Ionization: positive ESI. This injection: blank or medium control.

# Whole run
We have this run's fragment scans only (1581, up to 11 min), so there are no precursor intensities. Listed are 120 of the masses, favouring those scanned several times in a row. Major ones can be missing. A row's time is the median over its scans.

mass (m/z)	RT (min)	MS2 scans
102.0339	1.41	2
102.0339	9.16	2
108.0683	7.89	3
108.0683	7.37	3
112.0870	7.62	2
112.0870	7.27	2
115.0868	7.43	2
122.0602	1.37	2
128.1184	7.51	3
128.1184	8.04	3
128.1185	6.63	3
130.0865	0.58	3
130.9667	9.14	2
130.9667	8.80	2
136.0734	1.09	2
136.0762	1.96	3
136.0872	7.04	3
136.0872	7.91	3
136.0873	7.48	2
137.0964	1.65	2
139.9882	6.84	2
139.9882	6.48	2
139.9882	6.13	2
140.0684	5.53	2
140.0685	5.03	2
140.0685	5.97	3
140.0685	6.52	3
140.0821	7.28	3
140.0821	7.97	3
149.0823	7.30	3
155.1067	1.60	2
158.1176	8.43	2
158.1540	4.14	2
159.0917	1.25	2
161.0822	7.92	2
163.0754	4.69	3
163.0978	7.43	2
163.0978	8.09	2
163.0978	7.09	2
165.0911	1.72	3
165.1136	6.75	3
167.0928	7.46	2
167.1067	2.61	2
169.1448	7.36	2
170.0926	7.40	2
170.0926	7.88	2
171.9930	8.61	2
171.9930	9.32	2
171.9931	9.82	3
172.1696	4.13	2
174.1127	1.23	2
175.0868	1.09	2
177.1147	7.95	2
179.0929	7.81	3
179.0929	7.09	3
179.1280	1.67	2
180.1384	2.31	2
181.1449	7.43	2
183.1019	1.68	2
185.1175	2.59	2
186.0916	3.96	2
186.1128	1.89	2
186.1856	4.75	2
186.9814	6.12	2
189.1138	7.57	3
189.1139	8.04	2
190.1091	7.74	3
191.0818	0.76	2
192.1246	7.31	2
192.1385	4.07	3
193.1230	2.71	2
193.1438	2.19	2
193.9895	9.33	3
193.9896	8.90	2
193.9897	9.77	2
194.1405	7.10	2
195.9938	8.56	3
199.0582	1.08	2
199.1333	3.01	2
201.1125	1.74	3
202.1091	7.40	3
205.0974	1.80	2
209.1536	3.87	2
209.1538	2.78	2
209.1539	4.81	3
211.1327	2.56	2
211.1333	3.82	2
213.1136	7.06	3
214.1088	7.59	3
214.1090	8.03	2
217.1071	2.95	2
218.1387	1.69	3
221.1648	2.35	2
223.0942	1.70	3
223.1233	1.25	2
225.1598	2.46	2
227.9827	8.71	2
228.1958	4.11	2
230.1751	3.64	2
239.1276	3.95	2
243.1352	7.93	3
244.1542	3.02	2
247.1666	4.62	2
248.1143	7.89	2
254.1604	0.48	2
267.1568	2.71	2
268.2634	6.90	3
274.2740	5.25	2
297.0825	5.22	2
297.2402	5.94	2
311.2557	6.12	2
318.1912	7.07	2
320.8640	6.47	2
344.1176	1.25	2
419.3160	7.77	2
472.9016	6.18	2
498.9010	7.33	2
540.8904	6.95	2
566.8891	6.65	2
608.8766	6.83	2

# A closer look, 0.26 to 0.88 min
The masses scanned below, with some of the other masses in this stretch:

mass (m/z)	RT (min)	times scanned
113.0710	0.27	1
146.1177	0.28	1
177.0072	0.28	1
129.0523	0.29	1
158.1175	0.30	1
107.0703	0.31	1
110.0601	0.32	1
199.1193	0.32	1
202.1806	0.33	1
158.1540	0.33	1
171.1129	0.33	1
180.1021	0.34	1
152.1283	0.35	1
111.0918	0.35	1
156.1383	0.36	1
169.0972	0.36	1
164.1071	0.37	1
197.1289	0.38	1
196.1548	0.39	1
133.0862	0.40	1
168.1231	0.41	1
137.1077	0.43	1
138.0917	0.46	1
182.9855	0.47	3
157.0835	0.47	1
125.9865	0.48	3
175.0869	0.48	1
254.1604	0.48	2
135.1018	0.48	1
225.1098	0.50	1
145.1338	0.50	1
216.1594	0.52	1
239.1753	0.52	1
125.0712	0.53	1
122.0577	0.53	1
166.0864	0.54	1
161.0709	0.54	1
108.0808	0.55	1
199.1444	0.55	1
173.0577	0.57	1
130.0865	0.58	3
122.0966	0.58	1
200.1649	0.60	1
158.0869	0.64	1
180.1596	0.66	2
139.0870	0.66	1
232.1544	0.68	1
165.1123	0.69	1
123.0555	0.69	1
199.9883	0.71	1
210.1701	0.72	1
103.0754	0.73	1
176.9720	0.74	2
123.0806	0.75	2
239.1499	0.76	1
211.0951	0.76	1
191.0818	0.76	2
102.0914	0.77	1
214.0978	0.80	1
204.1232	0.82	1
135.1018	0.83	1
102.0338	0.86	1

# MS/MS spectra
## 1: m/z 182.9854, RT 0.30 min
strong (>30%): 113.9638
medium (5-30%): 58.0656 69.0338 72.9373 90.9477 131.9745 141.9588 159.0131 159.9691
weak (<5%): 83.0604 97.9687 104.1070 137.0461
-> Reads as inorganic or metal-containing ion. Estimated probability 0.80.

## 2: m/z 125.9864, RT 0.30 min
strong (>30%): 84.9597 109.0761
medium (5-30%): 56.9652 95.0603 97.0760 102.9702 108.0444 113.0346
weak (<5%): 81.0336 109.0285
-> Likely calcium adduct ion: CaC3H4NO2+. Estimated probability 0.65.

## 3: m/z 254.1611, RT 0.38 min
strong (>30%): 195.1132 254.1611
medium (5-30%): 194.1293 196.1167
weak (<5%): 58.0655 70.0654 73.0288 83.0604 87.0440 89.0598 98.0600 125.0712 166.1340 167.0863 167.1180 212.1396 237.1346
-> Composition C11H20N5O2+; not identified further. Estimated probability 1.00. Likely class: Carboxylic acids and derivatives.
Peak formulas, by exact mass: 254.1611: C11H20N5O2+ (precursor); 237.1346: C11H17N4O2+; 195.1132: C10H15N2O2+; 194.1293: C10H16N3O+; 167.1180: C9H15N2O+; 166.1340: C9H16N3+; 125.0712: C6H9N2O+; 58.0655: C3H8N+

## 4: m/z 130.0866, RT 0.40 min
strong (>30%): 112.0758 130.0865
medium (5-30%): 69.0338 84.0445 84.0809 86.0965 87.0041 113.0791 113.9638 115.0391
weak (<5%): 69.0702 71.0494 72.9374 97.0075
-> C6H12NO2+; most likely C6H11NO2 as [M+H]+. No structure assigned. Estimated probability 0.90. Likely class: Pyrrolidines.
Ranked candidates for C6H11NO2 [M+H]+: 48% 1-(2-Hydroxyethyl)pyrrolidin-2-one, O=C1CCCN1CCO; 52% something else
Peak formulas, by exact mass: 130.0865: C6H12NO2+ (precursor); 112.0758: C6H10NO+; 86.0965: C5H12N+; 84.0809: C5H10N+; 84.0445: C4H6NO+; 69.0338: C4H5O+

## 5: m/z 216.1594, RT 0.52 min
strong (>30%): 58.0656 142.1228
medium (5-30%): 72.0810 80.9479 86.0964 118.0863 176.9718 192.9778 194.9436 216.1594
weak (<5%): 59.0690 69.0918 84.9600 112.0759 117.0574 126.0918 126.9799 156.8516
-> C11H22NO3+; most likely C11H21NO3 as [M+H]+. No structure assigned. Estimated probability 0.85.
Peak formulas, by exact mass: 216.1594: C11H22NO3+ (precursor); 142.1228: C8H16NO+; 118.0863: C5H12NO2+; 112.0759: C6H10NO+; 86.0964: C5H12N+; 72.0810: C4H10N+; 58.0656: C3H8N+

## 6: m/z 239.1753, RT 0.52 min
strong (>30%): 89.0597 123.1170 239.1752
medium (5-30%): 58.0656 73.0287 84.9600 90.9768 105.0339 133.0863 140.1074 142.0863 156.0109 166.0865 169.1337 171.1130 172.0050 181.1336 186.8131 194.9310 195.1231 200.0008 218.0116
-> Ion formula probably C13H23N2O2+. Estimated probability 0.77.
Peak formulas, by exact mass: 239.1752: C13H23N2O2+ (precursor); 181.1336: C10H17N2O+; 171.1130: C8H15N2O2+; 169.1337: C9H17N2O+; 166.0865: C9H12NO2+; 142.0863: C7H12NO2+; 140.1074: C8H14NO+; 123.1170: C9H15+; 105.0339: C7H5O+; 73.0287: C3H5O2+; 58.0656: C3H8N+

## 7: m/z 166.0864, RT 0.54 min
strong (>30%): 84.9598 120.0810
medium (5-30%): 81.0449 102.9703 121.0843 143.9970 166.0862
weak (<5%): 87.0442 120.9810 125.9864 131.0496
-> C9H12NO2+; most likely C9H11NO2 as [M+H]+. No structure assigned. Some main peaks are unassigned, so the spectrum may be mixed.

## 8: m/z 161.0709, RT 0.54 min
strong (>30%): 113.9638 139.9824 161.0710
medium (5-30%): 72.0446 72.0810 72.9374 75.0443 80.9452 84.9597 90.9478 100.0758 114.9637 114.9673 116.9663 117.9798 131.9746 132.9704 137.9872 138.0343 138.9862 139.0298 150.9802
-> Ion formula probably C9H9N2O+. Another ion of the same compound would help confirm this. Some main peaks are unassigned, so the spectrum may be mixed.

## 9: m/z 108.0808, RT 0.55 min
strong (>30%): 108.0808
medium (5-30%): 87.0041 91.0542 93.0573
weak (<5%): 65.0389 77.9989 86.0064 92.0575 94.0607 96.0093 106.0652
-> C7H10N+; most likely C7H9N as [M+H]+. No structure assigned. Estimated probability 0.95. Likely class: Benzene and substituted derivatives.
Ranked candidates for C7H9N [M+H]+: 19% 4-Methylaniline, Cc1ccc(N)cc1; 15% o-Toluidine, Cc1ccccc1N; 66% something else
Peak formulas, by exact mass: 108.0808: C7H10N+ (precursor); 93.0573: C6H7N+•; 91.0542: C7H7+; 65.0389: C5H5+

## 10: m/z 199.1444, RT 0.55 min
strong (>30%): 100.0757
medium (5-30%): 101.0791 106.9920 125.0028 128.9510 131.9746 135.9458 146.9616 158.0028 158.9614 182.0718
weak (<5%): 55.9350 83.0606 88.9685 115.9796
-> Composition C10H19N2O2+; not identified further. Estimated probability 0.98.
Peak formulas, by exact mass: 100.0757: C5H10NO+

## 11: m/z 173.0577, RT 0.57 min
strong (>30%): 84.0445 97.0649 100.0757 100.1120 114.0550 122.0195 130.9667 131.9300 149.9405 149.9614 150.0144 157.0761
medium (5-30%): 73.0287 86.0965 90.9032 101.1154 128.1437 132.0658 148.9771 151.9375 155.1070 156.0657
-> Fragments with one fitting formula: 114.0550 C5H8NO2+, 97.0649 C6H9O+, 84.0445 C4H6NO+, 73.0287 C3H5O2+. Often a marker: 84.0445 (glutamate or glutamine fragment); isomers are possible. No formula scored well. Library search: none.

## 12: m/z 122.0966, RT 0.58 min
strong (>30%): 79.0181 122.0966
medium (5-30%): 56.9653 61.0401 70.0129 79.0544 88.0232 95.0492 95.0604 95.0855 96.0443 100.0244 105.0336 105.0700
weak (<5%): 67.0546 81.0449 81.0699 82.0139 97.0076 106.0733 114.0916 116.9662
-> Composition C8H12N+; not identified further. A better scan would help confirm this.

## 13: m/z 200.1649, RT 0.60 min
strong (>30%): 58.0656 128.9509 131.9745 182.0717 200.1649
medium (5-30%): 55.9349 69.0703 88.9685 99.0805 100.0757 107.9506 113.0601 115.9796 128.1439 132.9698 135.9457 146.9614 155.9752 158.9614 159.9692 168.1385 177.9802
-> Ion formula probably C11H22NO2+. A better scan would help confirm this. Some main peaks are unassigned, so the spectrum may be mixed.

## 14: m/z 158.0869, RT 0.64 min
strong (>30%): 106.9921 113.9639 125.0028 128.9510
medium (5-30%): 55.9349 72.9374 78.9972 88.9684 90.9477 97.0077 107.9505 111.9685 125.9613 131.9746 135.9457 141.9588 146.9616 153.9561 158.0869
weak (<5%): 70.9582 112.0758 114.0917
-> Ion formula probably C6H14NaO3+. What was isolated is the M+1 isotope of that ion.

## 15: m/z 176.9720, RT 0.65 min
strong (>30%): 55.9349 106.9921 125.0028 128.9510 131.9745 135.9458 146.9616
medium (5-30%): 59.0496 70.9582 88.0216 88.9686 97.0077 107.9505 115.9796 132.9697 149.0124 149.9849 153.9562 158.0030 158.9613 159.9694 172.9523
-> Reads as inorganic or metal-containing ion. Estimated probability 0.80.

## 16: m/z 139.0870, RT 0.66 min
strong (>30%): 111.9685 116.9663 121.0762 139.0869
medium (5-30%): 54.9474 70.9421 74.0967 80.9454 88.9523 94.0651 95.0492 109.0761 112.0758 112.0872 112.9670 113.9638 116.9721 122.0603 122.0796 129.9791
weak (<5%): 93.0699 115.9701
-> C7H11N2O+; most likely C7H10N2O as [M+H]+. No structure assigned.

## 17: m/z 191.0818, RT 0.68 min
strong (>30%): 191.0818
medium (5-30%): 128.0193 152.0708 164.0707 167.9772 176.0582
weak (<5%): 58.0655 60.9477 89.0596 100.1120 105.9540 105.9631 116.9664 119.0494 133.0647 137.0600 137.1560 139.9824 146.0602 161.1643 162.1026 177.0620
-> C10H11N2O2+; most likely C10H10N2O2 as [M+H]+. No structure assigned. A better scan would help confirm this. Estimated probability 0.75.
Peak formulas, by exact mass: 191.0818: C10H11N2O2+ (precursor); 176.0582: C9H8N2O2+•; 164.0707: C9H10NO2+; 152.0708: C8H10NO2+; 146.0602: C9H8NO+; 137.0600: C8H9O2+; 133.0647: C9H9O+; 119.0494: C8H7O+

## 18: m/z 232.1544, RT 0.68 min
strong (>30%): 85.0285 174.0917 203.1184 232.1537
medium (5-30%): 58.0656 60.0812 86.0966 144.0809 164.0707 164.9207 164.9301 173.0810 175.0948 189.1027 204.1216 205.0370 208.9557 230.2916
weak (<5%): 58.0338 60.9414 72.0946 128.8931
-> Level 3: CAR 4:0 | C11H21NO4 | [M+H]+.
Peak formulas, by exact mass: 232.1537: C11H22NO4+ (precursor); 173.0810: C8H13O4+; 144.0809: C10H10N+; 86.0966: C5H12N+; 85.0285: C4H5O2+; 60.0812: C3H10N+; 58.0656: C3H8N+

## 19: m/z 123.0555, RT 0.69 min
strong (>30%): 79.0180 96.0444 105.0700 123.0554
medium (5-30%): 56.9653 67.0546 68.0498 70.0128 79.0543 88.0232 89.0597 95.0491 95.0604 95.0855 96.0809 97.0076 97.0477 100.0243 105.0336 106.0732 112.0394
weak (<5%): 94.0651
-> Tentatively Nicotinamide, NC(=O)c1cccnc1 (C6H6N2O, [M+H]+).

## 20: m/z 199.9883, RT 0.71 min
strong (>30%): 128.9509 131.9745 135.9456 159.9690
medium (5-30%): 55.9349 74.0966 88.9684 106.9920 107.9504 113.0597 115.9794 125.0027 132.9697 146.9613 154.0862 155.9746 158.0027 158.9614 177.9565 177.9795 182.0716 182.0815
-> Reads as inorganic or metal-containing ion. Estimated probability 0.80.

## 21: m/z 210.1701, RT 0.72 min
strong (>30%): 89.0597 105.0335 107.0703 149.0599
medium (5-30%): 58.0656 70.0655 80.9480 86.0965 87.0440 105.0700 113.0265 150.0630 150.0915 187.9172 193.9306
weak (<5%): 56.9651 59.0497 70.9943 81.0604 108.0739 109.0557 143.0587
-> Ion formula probably C9H24NO4+. This spectrum alone may not be enough to confirm it. Estimated probability 0.84.
Ranked candidates for C9H20O4 [M+NH4]+: 6% 2-[2-(2-hydroxypropoxy)propoxy]propan-1-ol, CC(O)COC(C)COC(C)CO; 6% 3-[3-(3-hydroxypropoxy)propoxy]propan-1-ol, OCCCOCCCOCCCO; 88% something else
Peak formulas, by exact mass: 107.0703: C4H11O3+; 105.0700: C8H9+; 89.0597: C4H9O2+; 87.0440: C4H7O2+; 59.0497: C3H7O+

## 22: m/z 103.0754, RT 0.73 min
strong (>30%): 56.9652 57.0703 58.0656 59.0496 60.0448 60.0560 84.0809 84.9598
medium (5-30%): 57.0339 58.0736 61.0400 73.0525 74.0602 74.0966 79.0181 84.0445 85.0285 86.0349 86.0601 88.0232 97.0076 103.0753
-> Neutral losses: CH2O2 to 57.0703. Fragments with one fitting formula: 74.0602 C3H8NO+, 60.0448 C2H6NO+, 59.0496 C3H7O+, 58.0656 C3H8N+, 57.0703 C4H9+, 57.0339 C3H5O+. No formula scored well. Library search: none.

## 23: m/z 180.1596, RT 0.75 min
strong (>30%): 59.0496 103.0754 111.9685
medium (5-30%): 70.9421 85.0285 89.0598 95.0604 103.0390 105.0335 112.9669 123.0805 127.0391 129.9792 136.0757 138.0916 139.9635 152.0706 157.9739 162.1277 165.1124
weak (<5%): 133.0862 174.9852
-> Ion formula probably C8H22NO3+. Some main peaks are unassigned, so the spectrum may be mixed.

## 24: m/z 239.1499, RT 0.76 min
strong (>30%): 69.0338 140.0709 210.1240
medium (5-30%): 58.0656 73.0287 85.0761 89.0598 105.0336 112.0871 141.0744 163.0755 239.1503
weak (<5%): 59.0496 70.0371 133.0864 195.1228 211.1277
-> Ion formula probably C10H23O6+. A better scan would help confirm this. Some main peaks are unassigned, so the spectrum may be mixed.

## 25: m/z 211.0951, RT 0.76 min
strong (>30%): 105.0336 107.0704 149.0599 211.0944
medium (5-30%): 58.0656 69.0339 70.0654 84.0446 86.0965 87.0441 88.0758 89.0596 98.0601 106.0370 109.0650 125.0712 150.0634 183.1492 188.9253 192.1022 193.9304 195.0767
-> Fragments with one fitting formula: 109.0650 C7H9O+, 107.0704 C4H11O3+, 89.0596 C4H9O2+, 88.0758 C4H10NO+, 87.0441 C4H7O2+, 70.0654 C4H8N+, 69.0339 C4H5O+, 58.0656 C3H8N+. Often a marker: 89.0596 (polyethylene glycol unit), 70.0654 (proline immonium); isomers are possible. No formula scored well. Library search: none.

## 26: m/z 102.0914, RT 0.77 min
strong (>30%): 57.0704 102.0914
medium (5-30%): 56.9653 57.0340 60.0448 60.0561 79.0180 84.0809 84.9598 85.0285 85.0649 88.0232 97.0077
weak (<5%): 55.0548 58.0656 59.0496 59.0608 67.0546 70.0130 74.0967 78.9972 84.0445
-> Composition C5H12NO+; not identified further. Estimated probability 0.90.
Peak formulas, by exact mass: 102.0914: C5H12NO+ (precursor); 85.0649: C5H9O+; 84.0809: C5H10N+; 74.0967: C4H12N+; 67.0546: C5H7+; 60.0448: C2H6NO+; 59.0496: C3H7O+; 58.0656: C3H8N+; 57.0704: C4H9+; 57.0340: C3H5O+; 55.0548: C4H7+

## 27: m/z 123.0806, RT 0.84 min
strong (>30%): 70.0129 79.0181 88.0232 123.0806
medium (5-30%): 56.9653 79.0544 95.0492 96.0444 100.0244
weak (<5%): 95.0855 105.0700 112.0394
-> C8H11O+; most likely C8H10O as [M+H]+. No structure assigned. Estimated probability 0.96.
Peak formulas, by exact mass: 123.0806: C8H11O+ (precursor); 105.0700: C8H9+; 95.0492: C6H7O+; 79.0544: C6H7+; 79.0181: C5H3O+

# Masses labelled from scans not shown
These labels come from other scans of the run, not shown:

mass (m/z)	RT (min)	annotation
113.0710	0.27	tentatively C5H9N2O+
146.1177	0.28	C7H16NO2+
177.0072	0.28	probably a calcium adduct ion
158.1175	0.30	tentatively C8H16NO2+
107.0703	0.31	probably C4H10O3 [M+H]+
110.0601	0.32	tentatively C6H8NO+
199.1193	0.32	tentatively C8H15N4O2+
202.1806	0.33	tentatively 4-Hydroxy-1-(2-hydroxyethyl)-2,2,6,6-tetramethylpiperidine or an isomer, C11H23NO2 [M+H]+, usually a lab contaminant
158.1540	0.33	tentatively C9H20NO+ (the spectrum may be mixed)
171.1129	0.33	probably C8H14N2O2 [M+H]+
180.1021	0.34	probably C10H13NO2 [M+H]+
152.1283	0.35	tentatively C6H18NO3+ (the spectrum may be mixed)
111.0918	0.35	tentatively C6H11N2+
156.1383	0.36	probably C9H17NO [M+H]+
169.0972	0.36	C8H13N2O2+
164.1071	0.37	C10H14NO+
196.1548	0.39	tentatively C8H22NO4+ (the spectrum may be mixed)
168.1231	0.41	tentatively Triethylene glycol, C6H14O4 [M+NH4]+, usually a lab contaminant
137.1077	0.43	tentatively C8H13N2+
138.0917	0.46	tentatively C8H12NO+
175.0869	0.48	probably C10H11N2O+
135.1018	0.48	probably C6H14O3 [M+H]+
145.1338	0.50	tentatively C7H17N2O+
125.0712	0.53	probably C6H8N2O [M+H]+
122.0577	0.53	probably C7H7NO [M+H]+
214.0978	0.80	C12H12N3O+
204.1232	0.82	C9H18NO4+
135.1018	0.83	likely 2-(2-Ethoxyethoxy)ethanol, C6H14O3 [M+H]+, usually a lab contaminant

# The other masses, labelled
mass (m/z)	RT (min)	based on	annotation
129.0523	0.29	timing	probably [M+Na]+ of the molecule that gives 107.0703 (C4H10O3)
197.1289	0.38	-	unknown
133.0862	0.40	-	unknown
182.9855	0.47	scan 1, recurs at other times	probably an inorganic or metal-containing ion (perhaps background, or a peak's tail)
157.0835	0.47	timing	probably [M+Na]+ of the molecule that gives 135.1018 (C6H14O3)
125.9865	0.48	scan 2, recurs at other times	probably a calcium adduct ion (perhaps background, or a peak's tail)
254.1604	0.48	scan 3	C11H20N5O2+
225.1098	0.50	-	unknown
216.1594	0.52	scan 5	probably C11H21NO3 [M+H]+
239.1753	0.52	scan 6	tentatively C13H23N2O2+
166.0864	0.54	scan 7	probably C9H11NO2 [M+H]+ (the spectrum may be mixed)
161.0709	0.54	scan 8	tentatively C9H9N2O+ (the spectrum may be mixed)
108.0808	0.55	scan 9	probably C7H9N [M+H]+
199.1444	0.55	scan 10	C10H19N2O2+
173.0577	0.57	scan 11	unknown
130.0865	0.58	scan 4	probably C6H11NO2 [M+H]+
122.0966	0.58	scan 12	probably C8H12N+
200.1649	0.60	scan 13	tentatively C11H22NO2+ (the spectrum may be mixed)
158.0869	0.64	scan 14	perhaps an isotope peak of C6H14NaO3+
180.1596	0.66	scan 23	tentatively C8H22NO3+ (the spectrum may be mixed)
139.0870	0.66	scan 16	probably C7H10N2O [M+H]+
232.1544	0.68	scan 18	CAR 4:0, C11H21NO4 [M+H]+
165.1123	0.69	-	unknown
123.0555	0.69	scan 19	tentatively Nicotinamide, C6H6N2O [M+H]+
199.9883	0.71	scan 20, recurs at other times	probably an inorganic or metal-containing ion (perhaps background, or a peak's tail)
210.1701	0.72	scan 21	tentatively C9H24NO4+
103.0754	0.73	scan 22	unknown
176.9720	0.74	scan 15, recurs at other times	probably an inorganic or metal-containing ion (perhaps background, or a peak's tail)
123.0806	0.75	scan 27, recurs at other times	probably C8H10O [M+H]+ (perhaps background, or a peak's tail)
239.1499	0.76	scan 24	tentatively C10H23O6+ (the spectrum may be mixed)
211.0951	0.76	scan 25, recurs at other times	unknown (perhaps background, or a peak's tail)
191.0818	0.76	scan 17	probably C10H10N2O2 [M+H]+
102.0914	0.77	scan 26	C5H12NO+
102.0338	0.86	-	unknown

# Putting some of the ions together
- At 0.31 min, 2 masses probably come from one molecule, C4H10O3: 107.0703 [M+H]+ and 129.0523 [M+Na]+.
- At 0.48 min, 2 masses probably come from one molecule, C6H14O3: 135.1018 [M+H]+ and 157.0835 [M+Na]+.